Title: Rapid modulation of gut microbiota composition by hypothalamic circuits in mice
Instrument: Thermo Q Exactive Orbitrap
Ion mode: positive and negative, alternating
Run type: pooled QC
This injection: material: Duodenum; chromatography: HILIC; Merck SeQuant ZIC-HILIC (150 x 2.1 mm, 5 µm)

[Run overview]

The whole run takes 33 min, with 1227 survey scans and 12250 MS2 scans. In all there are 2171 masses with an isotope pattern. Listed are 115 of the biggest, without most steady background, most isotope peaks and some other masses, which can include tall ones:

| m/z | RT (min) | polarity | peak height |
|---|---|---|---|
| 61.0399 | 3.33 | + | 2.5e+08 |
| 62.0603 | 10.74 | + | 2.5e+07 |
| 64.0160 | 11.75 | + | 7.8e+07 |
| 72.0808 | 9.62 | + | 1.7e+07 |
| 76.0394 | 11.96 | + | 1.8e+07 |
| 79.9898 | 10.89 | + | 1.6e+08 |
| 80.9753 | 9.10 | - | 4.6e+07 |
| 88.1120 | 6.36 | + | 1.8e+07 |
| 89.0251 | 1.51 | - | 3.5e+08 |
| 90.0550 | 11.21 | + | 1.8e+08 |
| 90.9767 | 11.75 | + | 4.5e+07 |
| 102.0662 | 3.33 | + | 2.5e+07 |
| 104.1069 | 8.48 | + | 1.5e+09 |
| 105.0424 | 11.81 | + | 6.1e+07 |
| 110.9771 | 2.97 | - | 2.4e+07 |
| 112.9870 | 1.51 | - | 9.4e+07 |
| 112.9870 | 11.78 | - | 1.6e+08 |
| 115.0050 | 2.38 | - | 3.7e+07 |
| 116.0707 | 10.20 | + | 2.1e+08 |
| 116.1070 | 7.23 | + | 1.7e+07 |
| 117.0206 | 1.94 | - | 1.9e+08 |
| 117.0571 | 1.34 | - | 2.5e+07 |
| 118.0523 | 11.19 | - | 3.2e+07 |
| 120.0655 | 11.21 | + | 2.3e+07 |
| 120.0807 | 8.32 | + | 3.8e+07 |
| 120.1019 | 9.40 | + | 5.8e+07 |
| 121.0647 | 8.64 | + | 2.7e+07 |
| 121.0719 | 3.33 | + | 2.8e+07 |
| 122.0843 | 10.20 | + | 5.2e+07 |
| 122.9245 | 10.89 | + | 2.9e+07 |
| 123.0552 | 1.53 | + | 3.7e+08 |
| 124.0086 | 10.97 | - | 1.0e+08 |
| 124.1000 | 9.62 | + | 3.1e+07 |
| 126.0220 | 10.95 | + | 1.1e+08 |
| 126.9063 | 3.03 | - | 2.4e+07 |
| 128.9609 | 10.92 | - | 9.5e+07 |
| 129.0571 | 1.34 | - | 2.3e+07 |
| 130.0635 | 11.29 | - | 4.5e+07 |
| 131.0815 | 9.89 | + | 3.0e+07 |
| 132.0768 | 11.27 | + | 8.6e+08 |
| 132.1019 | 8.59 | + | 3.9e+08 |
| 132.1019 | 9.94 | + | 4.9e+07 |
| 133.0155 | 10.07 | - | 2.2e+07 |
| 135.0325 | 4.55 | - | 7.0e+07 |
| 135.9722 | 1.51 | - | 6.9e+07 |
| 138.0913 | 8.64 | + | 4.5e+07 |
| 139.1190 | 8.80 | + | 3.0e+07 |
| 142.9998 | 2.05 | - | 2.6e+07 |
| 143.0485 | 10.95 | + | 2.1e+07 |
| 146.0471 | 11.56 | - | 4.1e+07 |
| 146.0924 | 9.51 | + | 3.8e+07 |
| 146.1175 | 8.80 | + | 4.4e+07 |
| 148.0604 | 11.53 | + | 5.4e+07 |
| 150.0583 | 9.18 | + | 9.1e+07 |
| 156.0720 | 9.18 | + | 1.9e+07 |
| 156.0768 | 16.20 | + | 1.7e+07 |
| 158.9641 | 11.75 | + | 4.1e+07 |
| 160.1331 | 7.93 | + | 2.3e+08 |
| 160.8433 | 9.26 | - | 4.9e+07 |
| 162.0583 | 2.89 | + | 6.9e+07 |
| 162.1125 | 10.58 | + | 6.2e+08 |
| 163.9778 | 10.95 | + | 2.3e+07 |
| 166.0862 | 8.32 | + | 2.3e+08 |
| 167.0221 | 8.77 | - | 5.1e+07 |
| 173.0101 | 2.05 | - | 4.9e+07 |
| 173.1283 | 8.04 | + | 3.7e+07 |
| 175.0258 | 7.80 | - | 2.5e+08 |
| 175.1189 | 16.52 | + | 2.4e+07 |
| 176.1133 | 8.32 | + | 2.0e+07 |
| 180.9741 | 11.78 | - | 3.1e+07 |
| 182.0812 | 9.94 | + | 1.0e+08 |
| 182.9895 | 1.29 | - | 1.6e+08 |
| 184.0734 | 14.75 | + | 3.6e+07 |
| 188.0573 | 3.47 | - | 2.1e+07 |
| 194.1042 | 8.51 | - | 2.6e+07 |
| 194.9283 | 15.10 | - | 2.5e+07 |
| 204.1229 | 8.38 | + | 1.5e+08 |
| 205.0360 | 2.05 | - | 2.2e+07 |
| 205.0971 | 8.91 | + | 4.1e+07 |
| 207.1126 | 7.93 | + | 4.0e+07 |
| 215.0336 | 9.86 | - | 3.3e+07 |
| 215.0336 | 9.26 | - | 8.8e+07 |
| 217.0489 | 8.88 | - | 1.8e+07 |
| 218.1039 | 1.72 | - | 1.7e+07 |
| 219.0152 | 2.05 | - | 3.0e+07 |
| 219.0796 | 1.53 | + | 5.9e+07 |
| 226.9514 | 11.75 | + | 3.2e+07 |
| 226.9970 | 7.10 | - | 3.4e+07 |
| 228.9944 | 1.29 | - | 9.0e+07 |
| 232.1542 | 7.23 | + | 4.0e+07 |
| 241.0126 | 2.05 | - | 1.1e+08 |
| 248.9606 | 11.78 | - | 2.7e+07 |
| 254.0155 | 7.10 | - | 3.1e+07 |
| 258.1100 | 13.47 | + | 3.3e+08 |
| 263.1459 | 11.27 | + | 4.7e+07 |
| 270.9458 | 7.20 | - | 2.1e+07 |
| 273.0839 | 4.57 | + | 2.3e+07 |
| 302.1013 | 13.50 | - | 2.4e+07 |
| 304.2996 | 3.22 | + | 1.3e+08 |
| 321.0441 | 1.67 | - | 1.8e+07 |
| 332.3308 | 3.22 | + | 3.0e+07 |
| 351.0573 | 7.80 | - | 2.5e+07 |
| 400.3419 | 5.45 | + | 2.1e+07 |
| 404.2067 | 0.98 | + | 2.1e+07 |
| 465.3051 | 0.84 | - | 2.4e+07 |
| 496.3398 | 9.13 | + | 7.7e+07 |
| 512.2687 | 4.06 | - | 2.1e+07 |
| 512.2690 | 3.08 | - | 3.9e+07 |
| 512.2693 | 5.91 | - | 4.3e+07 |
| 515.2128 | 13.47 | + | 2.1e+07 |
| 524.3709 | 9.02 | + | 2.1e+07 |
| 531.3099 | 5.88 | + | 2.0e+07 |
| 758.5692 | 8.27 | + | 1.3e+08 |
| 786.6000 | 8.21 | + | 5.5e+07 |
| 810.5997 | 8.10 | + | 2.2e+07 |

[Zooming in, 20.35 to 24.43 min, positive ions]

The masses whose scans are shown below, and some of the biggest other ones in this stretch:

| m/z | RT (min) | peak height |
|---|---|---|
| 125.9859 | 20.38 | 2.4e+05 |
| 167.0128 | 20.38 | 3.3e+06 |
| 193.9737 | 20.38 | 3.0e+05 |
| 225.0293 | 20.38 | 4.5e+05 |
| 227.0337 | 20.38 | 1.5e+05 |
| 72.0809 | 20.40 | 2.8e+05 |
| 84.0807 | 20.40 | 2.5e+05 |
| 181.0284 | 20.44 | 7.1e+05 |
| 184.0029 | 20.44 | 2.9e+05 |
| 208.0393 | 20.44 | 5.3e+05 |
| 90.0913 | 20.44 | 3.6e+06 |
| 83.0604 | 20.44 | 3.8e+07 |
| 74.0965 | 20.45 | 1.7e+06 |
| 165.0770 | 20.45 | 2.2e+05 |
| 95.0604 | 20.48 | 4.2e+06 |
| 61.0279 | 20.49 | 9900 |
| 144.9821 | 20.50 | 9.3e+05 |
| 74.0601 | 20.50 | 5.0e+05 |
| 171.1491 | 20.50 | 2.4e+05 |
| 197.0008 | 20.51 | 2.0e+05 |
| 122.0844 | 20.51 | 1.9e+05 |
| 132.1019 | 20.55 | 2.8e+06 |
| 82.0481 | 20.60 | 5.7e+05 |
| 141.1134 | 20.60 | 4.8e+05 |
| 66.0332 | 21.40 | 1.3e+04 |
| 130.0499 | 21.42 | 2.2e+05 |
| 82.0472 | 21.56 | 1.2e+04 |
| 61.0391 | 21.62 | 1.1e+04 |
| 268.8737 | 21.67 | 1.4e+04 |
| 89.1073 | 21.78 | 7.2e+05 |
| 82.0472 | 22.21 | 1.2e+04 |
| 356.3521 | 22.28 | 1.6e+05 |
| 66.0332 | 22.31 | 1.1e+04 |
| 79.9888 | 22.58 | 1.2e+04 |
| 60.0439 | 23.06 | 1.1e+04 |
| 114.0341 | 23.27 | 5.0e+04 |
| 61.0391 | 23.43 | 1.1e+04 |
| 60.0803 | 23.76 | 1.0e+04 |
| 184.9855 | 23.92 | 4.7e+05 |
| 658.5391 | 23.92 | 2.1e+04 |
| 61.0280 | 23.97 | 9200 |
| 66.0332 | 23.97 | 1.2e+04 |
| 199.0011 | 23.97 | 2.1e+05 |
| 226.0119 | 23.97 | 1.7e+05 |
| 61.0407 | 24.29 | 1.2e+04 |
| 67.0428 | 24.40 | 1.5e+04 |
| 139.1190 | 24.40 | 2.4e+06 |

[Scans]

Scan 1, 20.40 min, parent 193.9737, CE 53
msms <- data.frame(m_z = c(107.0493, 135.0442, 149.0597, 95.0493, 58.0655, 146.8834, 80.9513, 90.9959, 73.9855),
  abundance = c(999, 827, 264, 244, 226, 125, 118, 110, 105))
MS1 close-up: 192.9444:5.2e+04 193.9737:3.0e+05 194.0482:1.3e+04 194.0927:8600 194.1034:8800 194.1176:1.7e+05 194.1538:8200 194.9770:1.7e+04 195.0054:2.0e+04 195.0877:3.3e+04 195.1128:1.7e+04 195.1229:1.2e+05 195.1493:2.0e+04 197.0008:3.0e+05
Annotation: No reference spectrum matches. No formula scored well.

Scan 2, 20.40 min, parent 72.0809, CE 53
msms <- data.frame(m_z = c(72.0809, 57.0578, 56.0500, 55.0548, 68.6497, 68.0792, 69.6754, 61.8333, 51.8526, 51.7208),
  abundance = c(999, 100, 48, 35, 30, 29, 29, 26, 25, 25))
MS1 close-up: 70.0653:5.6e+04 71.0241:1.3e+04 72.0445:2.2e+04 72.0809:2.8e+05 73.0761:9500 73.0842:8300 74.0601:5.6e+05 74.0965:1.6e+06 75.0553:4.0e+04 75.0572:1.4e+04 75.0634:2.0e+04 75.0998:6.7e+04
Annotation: Tentative composition C4H10N+. Estimated probability 0.89.
Ranked candidates for C4H9N [M+H]+: N-methylcyclopropanamine, CNC1CC1 (6%) | 1,2-dimethylaziridine, CC1CN1C (4%) | 1-methanidylazetidin-1-ium, [CH2-][NH+]1CCC1 (4%) | N-methylprop-1-en-2-amine, C=C(C)NC (3%) | something else (83%)
Assigned peaks: 55.0548 C4H7+ (loss of NH3) | 56.0500 C3H6N+ (loss of CH4) | 72.0809 C4H10N+ precursor

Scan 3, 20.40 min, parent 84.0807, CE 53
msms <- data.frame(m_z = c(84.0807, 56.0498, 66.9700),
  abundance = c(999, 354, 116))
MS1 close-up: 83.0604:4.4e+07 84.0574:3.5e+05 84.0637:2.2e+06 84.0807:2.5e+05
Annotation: The ion is C5H10N+. A better scan would help confirm this. Estimated probability 0.98. The spectrum may be mixed.
Ranked candidates for C5H9N [M+H]+: Pentanenitrile, CCCCC#N (13%) | something else (87%)
Assigned peaks: 56.0498 C3H6N+ (loss of C2H4) | 84.0807 C5H10N+ precursor

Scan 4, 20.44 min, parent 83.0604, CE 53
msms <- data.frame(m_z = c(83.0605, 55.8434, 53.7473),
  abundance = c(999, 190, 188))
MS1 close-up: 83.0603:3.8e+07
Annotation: The ion is C4H7N2+. A better scan would help confirm this.

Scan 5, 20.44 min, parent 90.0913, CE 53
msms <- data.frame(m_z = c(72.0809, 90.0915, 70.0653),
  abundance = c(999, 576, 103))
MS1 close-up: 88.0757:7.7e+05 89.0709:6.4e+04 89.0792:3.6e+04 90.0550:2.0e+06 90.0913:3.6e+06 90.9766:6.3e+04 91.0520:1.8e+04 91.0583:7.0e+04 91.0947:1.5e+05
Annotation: Likely Dimethylethanolamine, CN(C)CCO (C4H11NO, [M+H]+). Estimated probability 0.77. Likely class: Organonitrogen compounds.
Ranked candidates for C4H11NO [M+H]+: Dimethylethanolamine, CN(C)CCO (77%) | something else (23%)
Assigned peaks: 72.0809 C4H10N+ (loss of H2O) | 90.0915 C4H12NO+ precursor

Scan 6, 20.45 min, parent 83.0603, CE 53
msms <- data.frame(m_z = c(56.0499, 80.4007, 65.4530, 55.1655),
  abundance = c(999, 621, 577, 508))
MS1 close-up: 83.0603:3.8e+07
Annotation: The ion is C4H7N2+. A better scan would help confirm this. Much of the strong signal is not assigned to this ion.

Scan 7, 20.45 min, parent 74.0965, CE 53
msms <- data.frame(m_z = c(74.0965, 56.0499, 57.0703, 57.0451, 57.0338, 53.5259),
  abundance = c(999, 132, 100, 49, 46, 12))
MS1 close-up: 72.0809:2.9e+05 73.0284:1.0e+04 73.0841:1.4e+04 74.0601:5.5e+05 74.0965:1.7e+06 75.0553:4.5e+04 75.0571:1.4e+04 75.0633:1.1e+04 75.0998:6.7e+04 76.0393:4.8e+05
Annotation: The ion is C4H12N+.

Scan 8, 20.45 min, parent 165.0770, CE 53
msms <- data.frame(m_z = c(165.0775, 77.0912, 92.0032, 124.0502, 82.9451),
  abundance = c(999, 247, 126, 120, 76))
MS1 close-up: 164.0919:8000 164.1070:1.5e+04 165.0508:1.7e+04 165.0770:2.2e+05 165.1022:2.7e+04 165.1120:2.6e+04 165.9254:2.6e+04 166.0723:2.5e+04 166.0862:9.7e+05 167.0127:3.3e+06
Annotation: The ion is C7H9N4O+. A better scan would help confirm this.

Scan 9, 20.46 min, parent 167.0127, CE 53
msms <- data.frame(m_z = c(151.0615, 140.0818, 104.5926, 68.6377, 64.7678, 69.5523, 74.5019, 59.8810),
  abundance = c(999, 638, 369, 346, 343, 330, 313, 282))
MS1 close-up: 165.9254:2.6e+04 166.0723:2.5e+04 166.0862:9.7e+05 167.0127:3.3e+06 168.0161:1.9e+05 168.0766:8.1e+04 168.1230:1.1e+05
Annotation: Likely inorganic or metal-containing ion. A better scan would help confirm this. Estimated probability 0.78.

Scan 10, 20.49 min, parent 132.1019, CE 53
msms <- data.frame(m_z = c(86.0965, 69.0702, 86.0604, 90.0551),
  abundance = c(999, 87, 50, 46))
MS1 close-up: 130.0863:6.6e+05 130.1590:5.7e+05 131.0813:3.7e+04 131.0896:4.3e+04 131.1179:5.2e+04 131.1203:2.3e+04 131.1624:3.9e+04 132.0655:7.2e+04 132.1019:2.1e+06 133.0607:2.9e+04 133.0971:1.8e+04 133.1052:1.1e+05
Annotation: [M+H]+ of C6H13NO2; a weak lead is Leucine, CC(C)CC(N)C(=O)O or something close to it. Estimated probability 0.55. Likely class: Carboxylic acids and derivatives.
Ranked candidates for C6H13NO2 [M+H]+: Leucine, CC(C)CC(N)C(=O)O (27%) | Isoleucine, CCC(C)C(N)C(=O)O (10%) | something else (63%)
Assigned peaks: 69.0702 C5H9+ (loss of CH5NO2) | 86.0604 C4H8NO+ (loss of C2H6O) | 86.0965 C5H12N+ (loss of CH2O2) | 90.0551 C3H8NO2+ (loss of C3H6)

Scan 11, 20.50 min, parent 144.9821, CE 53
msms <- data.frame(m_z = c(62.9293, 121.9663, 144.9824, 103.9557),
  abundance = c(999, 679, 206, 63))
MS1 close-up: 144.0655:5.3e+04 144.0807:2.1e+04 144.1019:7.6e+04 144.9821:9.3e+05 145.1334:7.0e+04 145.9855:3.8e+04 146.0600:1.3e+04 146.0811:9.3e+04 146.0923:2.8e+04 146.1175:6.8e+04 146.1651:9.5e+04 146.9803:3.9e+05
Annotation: Likely inorganic or metal-containing ion. Estimated probability 0.80.

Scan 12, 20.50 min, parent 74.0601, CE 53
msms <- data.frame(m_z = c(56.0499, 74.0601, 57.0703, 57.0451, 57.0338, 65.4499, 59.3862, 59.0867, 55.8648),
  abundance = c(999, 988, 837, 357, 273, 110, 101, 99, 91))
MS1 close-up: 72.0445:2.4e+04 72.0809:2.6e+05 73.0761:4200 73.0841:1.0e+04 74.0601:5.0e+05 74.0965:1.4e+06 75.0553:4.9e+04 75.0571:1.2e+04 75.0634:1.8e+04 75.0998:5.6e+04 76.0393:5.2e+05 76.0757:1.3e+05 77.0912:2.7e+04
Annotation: The ion is C3H8NO+. A better scan would help confirm this. The spectrum may be mixed.

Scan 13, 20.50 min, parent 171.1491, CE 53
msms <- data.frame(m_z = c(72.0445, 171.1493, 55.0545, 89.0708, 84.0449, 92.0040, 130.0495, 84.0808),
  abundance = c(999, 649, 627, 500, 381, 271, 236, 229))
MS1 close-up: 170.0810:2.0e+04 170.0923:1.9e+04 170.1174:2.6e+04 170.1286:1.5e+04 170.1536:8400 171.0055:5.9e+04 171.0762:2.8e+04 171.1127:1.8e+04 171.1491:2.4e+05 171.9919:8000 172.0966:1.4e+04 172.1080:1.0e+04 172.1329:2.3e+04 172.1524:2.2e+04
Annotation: Tentatively 3-Cyclohexyl-1,1-dimethylurea, CN(C)C(=O)NC1CCCCC1 (C9H18N2O, [M+H]+). Estimated probability 0.60.
Ranked candidates for C9H18N2O [M+H]+: 3-Cyclohexyl-1,1-dimethylurea, CN(C)C(=O)NC1CCCCC1 (60%) | N,N,4,4,6-pentamethyl-5,6-dihydro-1,3-oxazin-2-amine, CC1CC(C)(C)N=C(N(C)C)O1 (10%) | something else (30%)
Assigned peaks: 55.0545 C4H7+ | 72.0445 C3H6NO+ (loss of C6H13N) | 84.0449 C4H6NO+ (loss of C5H13N) | 84.0808 C5H10N+ (loss of C4H9NO) | 89.0708 C3H9N2O+ (loss of C6H10) | 171.1493 C9H19N2O+ precursor

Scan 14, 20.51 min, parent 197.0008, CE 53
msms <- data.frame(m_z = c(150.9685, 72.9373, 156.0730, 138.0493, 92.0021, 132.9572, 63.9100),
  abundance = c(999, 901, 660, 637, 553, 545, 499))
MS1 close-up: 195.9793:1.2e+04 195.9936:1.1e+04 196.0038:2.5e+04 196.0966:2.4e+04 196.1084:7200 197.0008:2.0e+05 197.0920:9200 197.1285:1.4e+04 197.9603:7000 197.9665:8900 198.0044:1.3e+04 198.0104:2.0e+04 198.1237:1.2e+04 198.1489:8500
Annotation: Likely inorganic or metal-containing ion. A better scan would help confirm this. Estimated probability 0.78.

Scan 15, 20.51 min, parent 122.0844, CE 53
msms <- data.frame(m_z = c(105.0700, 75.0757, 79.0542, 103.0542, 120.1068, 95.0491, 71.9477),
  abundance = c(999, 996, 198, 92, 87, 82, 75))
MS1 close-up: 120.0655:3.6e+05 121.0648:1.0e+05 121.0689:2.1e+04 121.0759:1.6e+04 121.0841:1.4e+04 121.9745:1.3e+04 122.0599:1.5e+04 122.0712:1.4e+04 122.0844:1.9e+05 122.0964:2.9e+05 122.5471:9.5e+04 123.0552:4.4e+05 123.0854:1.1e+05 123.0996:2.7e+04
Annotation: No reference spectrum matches. No formula scored well. The spectrum may be mixed.

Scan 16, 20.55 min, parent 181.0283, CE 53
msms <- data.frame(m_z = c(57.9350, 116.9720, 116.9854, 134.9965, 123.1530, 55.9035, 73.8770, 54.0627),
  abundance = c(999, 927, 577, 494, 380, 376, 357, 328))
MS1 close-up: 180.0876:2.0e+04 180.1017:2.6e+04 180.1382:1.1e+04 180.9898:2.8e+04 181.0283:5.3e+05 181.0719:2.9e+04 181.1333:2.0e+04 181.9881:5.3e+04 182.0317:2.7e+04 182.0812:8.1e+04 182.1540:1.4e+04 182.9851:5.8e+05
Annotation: Likely inorganic or metal-containing ion. Estimated probability 0.65.

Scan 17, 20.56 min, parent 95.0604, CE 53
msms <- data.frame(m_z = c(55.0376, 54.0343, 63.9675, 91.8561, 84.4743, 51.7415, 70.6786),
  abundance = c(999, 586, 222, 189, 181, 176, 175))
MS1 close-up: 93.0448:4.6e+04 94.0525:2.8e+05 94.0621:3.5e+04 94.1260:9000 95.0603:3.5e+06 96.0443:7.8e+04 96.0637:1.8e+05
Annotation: Tentative composition C5H7N2+. Much of the strong signal is not assigned to this ion.

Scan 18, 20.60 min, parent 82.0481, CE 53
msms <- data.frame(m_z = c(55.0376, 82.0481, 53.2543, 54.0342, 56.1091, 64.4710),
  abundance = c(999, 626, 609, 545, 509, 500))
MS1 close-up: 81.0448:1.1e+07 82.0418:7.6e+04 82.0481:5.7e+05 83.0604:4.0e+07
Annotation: The ion is C4H5N2+. What was isolated is the M+1 isotope of that ion.

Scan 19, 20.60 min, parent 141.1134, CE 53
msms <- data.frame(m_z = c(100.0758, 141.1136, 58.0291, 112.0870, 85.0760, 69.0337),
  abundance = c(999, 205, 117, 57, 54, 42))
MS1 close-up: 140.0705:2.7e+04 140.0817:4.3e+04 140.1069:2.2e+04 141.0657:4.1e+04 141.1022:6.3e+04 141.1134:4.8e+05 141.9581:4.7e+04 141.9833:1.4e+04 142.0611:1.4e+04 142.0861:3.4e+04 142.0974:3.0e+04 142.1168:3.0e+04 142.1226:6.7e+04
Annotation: The ion is C6H13N4+.

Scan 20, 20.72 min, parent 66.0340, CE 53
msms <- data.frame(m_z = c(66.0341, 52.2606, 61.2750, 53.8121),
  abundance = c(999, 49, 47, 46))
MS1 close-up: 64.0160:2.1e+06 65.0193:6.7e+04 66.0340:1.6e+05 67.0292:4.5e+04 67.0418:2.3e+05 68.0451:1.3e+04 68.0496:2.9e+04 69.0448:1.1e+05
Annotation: Tentative composition C4H4N+. This ion alone may not settle the call.

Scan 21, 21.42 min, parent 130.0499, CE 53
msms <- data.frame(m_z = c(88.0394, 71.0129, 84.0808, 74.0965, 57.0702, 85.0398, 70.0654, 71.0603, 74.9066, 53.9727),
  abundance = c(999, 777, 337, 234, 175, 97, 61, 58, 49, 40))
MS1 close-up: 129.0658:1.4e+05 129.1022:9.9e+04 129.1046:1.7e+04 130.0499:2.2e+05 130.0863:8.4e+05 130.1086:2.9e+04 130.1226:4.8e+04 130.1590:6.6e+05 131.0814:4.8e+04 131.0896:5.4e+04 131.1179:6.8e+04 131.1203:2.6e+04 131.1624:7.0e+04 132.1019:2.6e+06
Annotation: Likely formula C5H7NO3 ([M+H]+, ion C5H8NO3+). Estimated probability 0.88. The spectrum may be mixed.
Assigned peaks: 71.0129 C3H3O2+ (loss of C2H5NO) | 88.0394 C3H6NO2+ (loss of C2H2O)

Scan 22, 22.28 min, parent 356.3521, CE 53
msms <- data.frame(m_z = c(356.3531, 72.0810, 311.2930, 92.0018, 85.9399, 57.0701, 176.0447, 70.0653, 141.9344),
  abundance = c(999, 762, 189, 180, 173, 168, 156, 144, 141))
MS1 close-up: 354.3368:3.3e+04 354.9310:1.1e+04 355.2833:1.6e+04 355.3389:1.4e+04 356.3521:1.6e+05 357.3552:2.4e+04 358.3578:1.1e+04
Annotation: Likely formula C22H45NO2 ([M+H]+, ion C22H46NO2+). Estimated probability 0.93. Likely class: Fatty Acyls. A better scan would help confirm this.
Ranked candidates for C22H45NO2 [M+H]+: 2-(dimethylamino)ethyl octadecanoate, CCCCCCCCCCCCCCCCCC(=O)OCCN(C)C (26%) | 1-(dimethylamino)ethyl octadecanoate, CCCCCCCCCCCCCCCCCC(=O)OC(C)N(C)C (4%) | something else (70%)
Assigned peaks: 57.0701 C4H9+ | 70.0653 C4H8N+ | 72.0810 C4H10N+ | 356.3531 C22H46NO2+ precursor

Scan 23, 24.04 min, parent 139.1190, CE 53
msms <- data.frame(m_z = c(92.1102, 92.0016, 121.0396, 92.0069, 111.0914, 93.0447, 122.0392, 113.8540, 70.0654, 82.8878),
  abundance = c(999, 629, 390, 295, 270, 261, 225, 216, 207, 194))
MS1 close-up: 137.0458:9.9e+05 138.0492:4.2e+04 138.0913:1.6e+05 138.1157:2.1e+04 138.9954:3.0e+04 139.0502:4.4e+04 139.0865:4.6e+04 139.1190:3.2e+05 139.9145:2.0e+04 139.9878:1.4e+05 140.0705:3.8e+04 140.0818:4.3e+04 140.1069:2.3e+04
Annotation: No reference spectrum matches. No formula scored well.

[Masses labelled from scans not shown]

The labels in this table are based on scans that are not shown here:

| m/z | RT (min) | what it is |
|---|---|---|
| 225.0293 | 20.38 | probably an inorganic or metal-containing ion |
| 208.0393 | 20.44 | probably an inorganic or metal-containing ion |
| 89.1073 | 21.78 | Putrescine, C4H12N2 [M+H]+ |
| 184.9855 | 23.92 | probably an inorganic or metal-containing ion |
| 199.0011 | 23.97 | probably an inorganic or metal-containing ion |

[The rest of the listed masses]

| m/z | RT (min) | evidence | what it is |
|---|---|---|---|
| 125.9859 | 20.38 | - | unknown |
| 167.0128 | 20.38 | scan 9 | probably an inorganic or metal-containing ion |
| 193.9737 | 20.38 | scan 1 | unknown |
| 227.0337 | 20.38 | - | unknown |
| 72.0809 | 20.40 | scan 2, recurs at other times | tentatively C4H10N+ (perhaps background, or a peak's tail) |
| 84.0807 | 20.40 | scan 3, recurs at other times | probably C5H10N+ (the spectrum may be mixed) (perhaps background, or a peak's tail) |
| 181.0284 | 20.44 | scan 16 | probably an inorganic or metal-containing ion |
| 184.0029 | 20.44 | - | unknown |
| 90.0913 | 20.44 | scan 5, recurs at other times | likely Dimethylethanolamine, C4H11NO [M+H]+ (perhaps background, or a peak's tail) |
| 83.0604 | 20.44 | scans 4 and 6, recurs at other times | probably C4H7N2+ (perhaps background, or a peak's tail) |
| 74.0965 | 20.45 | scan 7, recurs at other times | probably C4H12N+ (perhaps background, or a peak's tail) |
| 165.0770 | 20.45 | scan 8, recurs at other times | probably C7H9N4O+ (perhaps background, or a peak's tail) |
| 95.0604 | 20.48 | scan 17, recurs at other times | tentatively C5H7N2+ (the spectrum may be mixed) (perhaps background, or a peak's tail) |
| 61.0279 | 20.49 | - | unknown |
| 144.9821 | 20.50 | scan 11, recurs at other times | probably an inorganic or metal-containing ion (perhaps background, or a peak's tail) |
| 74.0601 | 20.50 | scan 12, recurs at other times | probably C3H8NO+ (the spectrum may be mixed) (perhaps background, or a peak's tail) |
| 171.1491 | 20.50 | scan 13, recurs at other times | tentatively 3-Cyclohexyl-1,1-dimethylurea, C9H18N2O [M+H]+ (perhaps background, or a peak's tail) |
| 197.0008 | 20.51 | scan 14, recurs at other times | probably an inorganic or metal-containing ion (perhaps background, or a peak's tail) |
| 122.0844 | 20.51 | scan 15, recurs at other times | unknown (perhaps background, or a peak's tail) |
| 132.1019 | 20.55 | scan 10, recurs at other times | tentatively Leucine or an isomer, C6H13NO2 [M+H]+ (perhaps background, or a peak's tail) |
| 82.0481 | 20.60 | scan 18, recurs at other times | perhaps an isotope peak of C4H5N2+ (perhaps background, or a peak's tail) |
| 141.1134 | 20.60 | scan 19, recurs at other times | probably C6H13N4+ (perhaps background, or a peak's tail) |
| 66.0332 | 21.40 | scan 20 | tentatively C4H4N+ |
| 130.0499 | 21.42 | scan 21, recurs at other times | probably C5H7NO3 [M+H]+ (the spectrum may be mixed) (perhaps background, or a peak's tail) |
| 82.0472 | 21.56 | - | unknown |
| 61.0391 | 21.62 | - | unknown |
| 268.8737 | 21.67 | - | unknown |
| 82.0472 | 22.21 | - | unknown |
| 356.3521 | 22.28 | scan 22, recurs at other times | probably C22H45NO2 [M+H]+ (perhaps background, or a peak's tail) |
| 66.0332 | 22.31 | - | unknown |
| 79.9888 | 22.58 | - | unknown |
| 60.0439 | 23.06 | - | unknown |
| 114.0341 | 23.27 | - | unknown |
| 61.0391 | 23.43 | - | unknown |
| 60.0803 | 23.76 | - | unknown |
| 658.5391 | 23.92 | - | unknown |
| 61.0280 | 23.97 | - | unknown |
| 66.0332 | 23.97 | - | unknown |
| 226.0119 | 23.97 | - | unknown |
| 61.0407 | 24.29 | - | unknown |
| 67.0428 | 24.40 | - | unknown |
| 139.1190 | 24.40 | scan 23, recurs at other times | unknown (perhaps background, or a peak's tail) |